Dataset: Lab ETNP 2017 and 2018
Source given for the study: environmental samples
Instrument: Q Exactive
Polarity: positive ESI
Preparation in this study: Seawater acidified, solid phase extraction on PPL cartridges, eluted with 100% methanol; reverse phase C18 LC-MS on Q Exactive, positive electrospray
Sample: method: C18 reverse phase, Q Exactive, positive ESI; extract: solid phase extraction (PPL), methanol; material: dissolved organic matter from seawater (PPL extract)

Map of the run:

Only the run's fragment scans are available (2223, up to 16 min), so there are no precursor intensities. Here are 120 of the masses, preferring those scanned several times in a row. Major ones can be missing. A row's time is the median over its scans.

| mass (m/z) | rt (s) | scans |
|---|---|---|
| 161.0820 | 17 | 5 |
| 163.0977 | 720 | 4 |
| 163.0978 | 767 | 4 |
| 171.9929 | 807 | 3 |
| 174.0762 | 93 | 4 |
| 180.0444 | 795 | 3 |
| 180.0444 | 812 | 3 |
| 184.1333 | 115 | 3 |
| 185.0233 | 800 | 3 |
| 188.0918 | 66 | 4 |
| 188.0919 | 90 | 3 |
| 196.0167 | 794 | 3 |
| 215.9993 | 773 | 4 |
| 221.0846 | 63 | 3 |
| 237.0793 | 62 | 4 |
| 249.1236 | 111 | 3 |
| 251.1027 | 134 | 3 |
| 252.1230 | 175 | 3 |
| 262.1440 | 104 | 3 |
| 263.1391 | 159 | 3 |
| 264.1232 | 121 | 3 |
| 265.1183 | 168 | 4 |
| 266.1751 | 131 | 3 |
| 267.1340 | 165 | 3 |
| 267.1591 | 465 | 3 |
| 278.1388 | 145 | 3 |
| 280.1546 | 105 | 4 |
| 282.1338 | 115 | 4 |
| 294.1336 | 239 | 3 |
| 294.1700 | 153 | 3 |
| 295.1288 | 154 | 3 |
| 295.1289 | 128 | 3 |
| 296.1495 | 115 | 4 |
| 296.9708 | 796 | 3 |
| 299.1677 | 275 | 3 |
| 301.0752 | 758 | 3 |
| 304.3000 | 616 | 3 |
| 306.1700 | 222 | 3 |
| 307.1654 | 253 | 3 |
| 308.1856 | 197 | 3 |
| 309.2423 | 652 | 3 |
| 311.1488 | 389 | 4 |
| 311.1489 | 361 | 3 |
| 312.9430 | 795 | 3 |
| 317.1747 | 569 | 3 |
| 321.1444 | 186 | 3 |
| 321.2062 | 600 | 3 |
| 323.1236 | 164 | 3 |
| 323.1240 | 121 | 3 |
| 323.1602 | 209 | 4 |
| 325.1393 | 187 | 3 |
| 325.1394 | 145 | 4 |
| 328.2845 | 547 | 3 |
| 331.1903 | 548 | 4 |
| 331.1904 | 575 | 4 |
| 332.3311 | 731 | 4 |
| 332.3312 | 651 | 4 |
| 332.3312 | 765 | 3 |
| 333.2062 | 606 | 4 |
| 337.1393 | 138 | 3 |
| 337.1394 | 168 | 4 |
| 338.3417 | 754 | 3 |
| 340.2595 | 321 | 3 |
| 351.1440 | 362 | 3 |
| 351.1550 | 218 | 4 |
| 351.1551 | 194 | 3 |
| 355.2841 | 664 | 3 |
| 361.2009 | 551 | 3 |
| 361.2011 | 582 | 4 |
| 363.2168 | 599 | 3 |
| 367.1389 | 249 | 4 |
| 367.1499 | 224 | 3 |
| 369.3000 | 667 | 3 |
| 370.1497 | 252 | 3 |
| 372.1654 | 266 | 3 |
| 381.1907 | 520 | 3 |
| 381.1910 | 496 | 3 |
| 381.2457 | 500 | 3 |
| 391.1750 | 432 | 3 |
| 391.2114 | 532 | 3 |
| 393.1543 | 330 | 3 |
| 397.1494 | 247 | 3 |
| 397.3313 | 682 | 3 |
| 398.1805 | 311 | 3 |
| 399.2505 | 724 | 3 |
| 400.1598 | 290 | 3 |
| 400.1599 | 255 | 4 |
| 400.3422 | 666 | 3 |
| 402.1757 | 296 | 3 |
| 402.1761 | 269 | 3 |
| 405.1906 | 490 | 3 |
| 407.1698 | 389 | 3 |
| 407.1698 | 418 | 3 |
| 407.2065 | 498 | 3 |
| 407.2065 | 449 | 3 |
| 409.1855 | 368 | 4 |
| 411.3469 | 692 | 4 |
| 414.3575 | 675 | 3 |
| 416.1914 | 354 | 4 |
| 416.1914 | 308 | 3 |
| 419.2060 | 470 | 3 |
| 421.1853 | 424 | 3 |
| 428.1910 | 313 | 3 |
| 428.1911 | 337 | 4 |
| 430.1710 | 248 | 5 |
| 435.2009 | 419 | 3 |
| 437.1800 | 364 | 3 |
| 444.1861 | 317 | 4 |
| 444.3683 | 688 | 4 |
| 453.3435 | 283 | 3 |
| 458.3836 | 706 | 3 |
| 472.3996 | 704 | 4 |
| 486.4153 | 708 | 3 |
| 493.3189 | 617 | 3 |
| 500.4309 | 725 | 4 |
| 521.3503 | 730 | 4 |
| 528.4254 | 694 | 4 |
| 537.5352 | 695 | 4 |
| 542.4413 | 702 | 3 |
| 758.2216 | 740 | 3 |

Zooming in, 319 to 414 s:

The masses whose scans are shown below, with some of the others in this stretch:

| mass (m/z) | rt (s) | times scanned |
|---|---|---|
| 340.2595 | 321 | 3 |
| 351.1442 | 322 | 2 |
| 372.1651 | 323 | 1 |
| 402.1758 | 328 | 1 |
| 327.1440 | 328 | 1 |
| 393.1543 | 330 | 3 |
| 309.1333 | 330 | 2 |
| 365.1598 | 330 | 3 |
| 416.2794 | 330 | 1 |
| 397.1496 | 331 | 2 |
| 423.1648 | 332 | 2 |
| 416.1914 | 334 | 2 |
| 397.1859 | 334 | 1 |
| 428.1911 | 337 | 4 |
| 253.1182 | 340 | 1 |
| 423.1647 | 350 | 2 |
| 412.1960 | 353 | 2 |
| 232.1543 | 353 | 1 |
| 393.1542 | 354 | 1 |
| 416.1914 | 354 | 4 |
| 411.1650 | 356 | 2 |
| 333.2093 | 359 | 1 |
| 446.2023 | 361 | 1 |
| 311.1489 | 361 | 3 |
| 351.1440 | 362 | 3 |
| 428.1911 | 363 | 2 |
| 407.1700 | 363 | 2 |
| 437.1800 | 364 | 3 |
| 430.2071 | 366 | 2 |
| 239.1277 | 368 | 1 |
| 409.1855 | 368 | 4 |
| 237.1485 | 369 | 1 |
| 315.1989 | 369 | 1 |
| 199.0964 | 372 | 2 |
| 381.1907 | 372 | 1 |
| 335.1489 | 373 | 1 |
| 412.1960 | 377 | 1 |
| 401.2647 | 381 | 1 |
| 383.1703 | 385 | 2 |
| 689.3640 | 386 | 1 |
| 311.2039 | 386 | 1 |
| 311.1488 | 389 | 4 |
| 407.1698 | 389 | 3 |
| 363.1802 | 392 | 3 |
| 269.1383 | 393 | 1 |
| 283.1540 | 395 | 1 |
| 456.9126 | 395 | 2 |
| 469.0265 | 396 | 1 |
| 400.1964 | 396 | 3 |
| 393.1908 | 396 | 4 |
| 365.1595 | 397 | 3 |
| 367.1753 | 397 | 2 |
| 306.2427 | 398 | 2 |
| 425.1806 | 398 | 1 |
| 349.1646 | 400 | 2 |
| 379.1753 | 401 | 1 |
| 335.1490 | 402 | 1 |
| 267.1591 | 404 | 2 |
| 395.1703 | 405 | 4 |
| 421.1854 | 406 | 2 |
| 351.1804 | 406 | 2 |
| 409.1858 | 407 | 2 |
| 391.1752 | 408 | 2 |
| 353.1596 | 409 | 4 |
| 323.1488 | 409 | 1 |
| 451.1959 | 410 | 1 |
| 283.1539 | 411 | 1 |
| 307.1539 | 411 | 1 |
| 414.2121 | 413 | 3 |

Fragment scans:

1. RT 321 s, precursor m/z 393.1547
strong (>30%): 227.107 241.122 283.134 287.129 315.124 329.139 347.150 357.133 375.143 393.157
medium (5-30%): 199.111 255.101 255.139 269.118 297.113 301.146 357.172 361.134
Mass differences fit 2 H2O to 357.133, CH2O2 to 347.150, CH2O2 + H2O to 329.139. Ion C20H25O8+, likely [M+H]+ of C20H24O8; structure open.

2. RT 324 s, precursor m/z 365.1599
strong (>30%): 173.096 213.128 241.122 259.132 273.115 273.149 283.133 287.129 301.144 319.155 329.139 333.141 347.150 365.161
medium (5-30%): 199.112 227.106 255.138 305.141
Mass differences fit H2O to 347.150, 2 H2O to 329.139, CH2O2 to 319.155, CH2O2 + H2O to 301.144. Ion C19H25O7+, likely [M+H]+ of C19H24O7; structure open.

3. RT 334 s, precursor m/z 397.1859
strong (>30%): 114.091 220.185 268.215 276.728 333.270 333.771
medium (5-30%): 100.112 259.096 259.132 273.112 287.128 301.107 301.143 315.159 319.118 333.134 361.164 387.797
Mass differences fit 2 H2O to 361.164. Ion formula C20H29O8+; adduct and structure open. Another ion of the same compound would help confirm this. Much of the strong signal is not assigned to this ion.

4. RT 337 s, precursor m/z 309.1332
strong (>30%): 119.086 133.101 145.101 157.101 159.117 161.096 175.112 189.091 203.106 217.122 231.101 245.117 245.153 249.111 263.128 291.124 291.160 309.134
Mass differences fit CH2O2 to 263.128, CH2O2 + H2O to 245.117, C6H8O6 to 133.101. Ion C16H21O6+, likely [M+H]+ of C16H20O6; structure open.

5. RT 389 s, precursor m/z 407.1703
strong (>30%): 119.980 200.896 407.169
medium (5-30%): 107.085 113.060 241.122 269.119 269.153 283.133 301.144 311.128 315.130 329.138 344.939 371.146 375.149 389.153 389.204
Ion C21H27O8+, likely [M+H]+ of C21H26O8; structure open.

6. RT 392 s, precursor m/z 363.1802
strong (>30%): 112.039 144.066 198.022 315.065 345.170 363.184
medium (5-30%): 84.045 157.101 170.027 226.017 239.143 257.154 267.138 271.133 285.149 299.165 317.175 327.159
Mass differences fit H2O to 345.170, 2 H2O to 327.159, CH2O2 to 317.175, CH2O2 + H2O to 299.165. Ion C20H27O6+, likely [M+H]+ of C20H26O6; structure open.

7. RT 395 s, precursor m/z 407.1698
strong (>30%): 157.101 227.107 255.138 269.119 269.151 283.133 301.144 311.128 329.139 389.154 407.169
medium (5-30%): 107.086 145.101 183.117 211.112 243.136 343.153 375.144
Mass differences fit CH4O to 375.144, CH2O2 + H2O to 343.153, C6H12O6 to 227.107. Ion C21H27O8+, likely [M+H]+ of C21H26O8; structure open.

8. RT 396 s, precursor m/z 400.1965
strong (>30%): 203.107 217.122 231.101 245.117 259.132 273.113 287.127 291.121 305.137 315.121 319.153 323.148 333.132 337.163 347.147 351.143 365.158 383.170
Mass differences fit NH3 to 383.170. Ion C19H30NO8+, likely [M+NH4]+ of C19H26O8; structure open.

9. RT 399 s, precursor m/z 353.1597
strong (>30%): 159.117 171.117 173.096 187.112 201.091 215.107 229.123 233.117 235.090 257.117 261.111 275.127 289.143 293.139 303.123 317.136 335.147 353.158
Mass differences fit C2H4O2 to 293.139, CH2O2 + H2O to 289.143, C6H12O6 to 173.096. Ion C18H25O7+, likely [M+H]+ of C18H24O7; structure open.

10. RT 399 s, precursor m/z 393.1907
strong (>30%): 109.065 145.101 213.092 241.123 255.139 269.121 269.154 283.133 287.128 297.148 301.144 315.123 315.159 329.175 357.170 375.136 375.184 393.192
Mass differences fit 2 H2O to 357.170, CH2O2 + H2O to 329.175. Ion C21H29O7+, likely [M+H]+ of C21H28O7; structure open.
Chance of each structure for C21H28O7 [M+H]+: Picrasin G, COC1=C(C)C2(O)CC(=O)OC3CC4C(C)CC(O)C(=O)C4(C)C(C1=O)C32C 0.05 | Nothospondin, COC1=C(C)C2CC(=O)OC3CC4C(C)C(O)C(O)C(=O)C4(C)C(C1=O)C32C 0.04 | COC1=C(CO)C2CC(=O)OC3CC4C(C)CC(O)C(=O)C4(C)C(C1=O)C32C (in silico) 0.04 | not listed 0.87

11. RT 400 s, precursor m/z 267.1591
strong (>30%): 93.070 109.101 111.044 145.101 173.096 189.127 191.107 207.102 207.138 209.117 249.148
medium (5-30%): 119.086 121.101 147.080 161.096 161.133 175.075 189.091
Ion C15H23O4+, likely [M+H]+ of C15H22O4; structure open.

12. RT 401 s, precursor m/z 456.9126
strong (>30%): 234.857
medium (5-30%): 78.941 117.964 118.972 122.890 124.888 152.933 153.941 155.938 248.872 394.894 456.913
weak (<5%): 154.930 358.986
Reads as inorganic or metal-containing ion.

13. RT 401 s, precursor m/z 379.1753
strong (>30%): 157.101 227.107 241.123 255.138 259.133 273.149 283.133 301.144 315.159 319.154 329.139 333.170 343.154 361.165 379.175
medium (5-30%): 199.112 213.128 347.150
Ion formula C20H27O7+; adduct and structure open.

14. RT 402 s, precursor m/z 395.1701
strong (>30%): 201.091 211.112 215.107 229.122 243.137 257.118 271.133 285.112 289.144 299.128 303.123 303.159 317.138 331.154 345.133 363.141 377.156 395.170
Ion formula C20H27O8+; adduct and structure open.

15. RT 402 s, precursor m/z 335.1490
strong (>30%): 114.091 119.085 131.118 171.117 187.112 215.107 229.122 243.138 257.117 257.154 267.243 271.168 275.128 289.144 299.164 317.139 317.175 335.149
Mass differences fit H2O to 317.139, CH2O2 to 289.144, C2H4O2 to 275.128. Ion formula probably C18H23O6+.

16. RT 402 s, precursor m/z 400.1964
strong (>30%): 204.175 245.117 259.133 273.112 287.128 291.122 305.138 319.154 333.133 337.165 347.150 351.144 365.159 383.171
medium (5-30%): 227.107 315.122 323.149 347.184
Ion formula C19H30NO8+; adduct and structure open.

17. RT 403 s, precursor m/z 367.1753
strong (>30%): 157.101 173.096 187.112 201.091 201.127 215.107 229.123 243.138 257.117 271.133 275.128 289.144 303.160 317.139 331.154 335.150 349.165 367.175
Ion formula C19H27O7+; adduct and structure open.

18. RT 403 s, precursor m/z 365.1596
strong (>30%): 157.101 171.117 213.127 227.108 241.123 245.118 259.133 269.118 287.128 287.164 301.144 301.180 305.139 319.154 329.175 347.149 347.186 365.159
Mass differences fit H2O to 347.149, CH2O2 to 319.154, C2H4O2 to 305.139, CH2O2 + H2O to 301.144. Ion C19H25O7+, likely [M+H]+ of C19H24O7; structure open.

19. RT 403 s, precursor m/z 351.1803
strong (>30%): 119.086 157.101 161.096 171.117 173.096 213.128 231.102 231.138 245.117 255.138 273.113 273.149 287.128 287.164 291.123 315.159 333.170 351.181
Ion formula C19H27O6+; adduct and structure open.

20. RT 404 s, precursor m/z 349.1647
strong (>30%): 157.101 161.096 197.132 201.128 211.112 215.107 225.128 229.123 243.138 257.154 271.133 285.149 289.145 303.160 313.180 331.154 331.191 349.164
Ion formula C19H25O6+; adduct and structure open.

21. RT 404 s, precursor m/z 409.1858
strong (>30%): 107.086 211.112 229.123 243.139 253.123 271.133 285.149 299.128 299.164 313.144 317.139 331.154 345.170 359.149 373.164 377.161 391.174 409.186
Ion C21H29O8+, likely [M+H]+ of C21H28O8; structure open.

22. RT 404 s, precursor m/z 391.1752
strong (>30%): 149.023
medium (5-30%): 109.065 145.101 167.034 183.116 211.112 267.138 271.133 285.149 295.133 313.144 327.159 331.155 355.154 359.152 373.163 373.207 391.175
Ion formula C21H27O7+; adduct and structure open.

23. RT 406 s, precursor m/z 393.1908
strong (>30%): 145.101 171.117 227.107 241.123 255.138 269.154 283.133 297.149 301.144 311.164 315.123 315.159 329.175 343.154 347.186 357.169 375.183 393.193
Mass differences fit 2 H2O to 357.169, CH2O2 to 347.186, CH2O2 + H2O to 329.175. Ion C21H29O7+, likely [M+H]+ of C21H28O7; structure open.

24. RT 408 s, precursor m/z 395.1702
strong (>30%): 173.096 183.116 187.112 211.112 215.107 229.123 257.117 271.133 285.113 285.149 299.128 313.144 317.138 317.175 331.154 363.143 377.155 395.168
Ion C20H27O8+, likely [M+H]+ of C20H26O8; structure open.

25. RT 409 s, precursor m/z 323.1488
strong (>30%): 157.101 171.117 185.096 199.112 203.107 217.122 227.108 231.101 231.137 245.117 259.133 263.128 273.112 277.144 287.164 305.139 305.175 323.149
Ion formula C17H23O6+; adduct and structure open.

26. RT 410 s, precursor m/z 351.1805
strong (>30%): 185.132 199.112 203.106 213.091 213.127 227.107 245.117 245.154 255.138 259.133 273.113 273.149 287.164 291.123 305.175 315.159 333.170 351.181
Ion formula C19H27O6+; adduct and structure open.

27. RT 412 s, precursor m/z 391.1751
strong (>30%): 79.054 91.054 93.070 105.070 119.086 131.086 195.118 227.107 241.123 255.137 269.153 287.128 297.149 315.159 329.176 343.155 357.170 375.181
Ion formula C21H27O7+; adduct and structure open.

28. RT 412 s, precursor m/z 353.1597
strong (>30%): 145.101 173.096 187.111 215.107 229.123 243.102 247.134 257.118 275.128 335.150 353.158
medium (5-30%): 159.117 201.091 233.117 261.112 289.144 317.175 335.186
Ion C18H25O7+, likely [M+H]+ of C18H24O7; structure open.

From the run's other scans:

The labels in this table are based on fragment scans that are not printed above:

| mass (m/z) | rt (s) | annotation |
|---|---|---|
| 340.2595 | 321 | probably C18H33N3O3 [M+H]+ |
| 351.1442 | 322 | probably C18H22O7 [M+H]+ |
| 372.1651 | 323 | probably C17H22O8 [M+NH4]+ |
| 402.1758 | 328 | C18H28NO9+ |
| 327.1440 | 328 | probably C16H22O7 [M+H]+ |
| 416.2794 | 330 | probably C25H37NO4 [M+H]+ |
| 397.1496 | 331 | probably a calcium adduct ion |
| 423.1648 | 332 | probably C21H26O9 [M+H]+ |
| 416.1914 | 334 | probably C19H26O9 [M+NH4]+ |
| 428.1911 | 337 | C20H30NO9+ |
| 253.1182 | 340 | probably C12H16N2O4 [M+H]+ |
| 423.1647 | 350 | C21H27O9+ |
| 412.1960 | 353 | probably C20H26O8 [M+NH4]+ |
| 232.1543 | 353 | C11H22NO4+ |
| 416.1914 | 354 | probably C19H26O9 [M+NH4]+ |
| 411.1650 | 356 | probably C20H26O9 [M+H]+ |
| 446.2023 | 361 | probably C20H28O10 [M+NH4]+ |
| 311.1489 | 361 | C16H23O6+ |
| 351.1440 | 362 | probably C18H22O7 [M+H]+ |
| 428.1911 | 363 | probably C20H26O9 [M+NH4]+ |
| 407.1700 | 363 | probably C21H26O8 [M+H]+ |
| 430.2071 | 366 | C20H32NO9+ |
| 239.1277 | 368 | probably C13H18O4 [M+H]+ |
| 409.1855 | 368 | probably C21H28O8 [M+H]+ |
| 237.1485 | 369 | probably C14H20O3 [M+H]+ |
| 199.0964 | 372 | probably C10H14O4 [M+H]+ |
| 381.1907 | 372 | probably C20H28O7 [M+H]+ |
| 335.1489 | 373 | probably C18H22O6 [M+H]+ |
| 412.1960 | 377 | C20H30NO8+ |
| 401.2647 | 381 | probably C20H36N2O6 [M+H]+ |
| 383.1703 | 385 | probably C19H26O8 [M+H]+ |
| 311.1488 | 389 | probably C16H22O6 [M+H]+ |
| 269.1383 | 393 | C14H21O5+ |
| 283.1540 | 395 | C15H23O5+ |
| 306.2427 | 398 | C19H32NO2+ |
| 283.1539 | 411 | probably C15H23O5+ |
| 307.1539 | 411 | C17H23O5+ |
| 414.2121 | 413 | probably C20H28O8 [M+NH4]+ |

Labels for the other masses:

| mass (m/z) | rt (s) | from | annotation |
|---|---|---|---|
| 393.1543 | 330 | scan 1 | probably C20H24O8 [M+H]+ |
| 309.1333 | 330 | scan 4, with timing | probably [M+H-H2O]+ of the molecule that gives 327.1440 (C16H22O7) |
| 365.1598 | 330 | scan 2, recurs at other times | probably C19H24O7 [M+H]+ (perhaps background, or a peak's tail) |
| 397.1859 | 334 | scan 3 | probably C20H29O8+ (the spectrum may be mixed) |
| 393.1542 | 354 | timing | probably [M+H-H2O]+ of the molecule that gives 411.1650 (C20H26O9) |
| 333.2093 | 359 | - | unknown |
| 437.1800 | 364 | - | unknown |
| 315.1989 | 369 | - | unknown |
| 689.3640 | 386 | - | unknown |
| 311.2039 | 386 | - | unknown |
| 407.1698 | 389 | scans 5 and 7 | probably C21H26O8 [M+H]+ |
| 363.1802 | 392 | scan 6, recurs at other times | probably C20H26O6 [M+H]+ (perhaps background, or a peak's tail) |
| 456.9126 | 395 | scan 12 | probably an inorganic or metal-containing ion |
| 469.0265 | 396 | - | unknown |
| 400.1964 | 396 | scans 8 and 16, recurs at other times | probably C19H26O8 [M+NH4]+ (perhaps background, or a peak's tail) |
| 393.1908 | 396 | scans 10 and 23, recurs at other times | probably C21H28O7 [M+H]+ (perhaps background, or a peak's tail) |
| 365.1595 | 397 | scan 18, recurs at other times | probably C19H24O7 [M+H]+ (perhaps background, or a peak's tail) |
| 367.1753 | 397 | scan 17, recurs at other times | C19H27O7+ (perhaps background, or a peak's tail) |
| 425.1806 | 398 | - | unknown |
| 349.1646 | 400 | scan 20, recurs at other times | C19H25O6+ (perhaps background, or a peak's tail) |
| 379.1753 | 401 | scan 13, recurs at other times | C20H27O7+ (perhaps background, or a peak's tail) |
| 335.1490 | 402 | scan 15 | tentatively C18H23O6+ |
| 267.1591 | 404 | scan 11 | probably C15H22O4 [M+H]+ |
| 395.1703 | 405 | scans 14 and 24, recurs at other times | probably C20H26O8 [M+H]+ (perhaps background, or a peak's tail) |
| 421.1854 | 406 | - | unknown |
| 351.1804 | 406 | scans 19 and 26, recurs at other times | C19H27O6+ (perhaps background, or a peak's tail) |
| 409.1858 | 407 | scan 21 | probably C21H28O8 [M+H]+ |
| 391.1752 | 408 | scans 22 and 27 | C21H27O7+ |
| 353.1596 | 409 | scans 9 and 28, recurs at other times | probably C18H24O7 [M+H]+ (perhaps background, or a peak's tail) |
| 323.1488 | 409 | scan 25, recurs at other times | C17H23O6+ (perhaps background, or a peak's tail) |
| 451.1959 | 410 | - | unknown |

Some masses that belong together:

- At 328 s, 2 masses probably come from one molecule, C16H22O7: 327.1440 [M+H]+ and 309.1333 [M+H-H2O]+.
- At 356 s, 2 masses probably come from one molecule, C20H26O9: 411.1650 [M+H]+ and 393.1542 [M+H-H2O]+.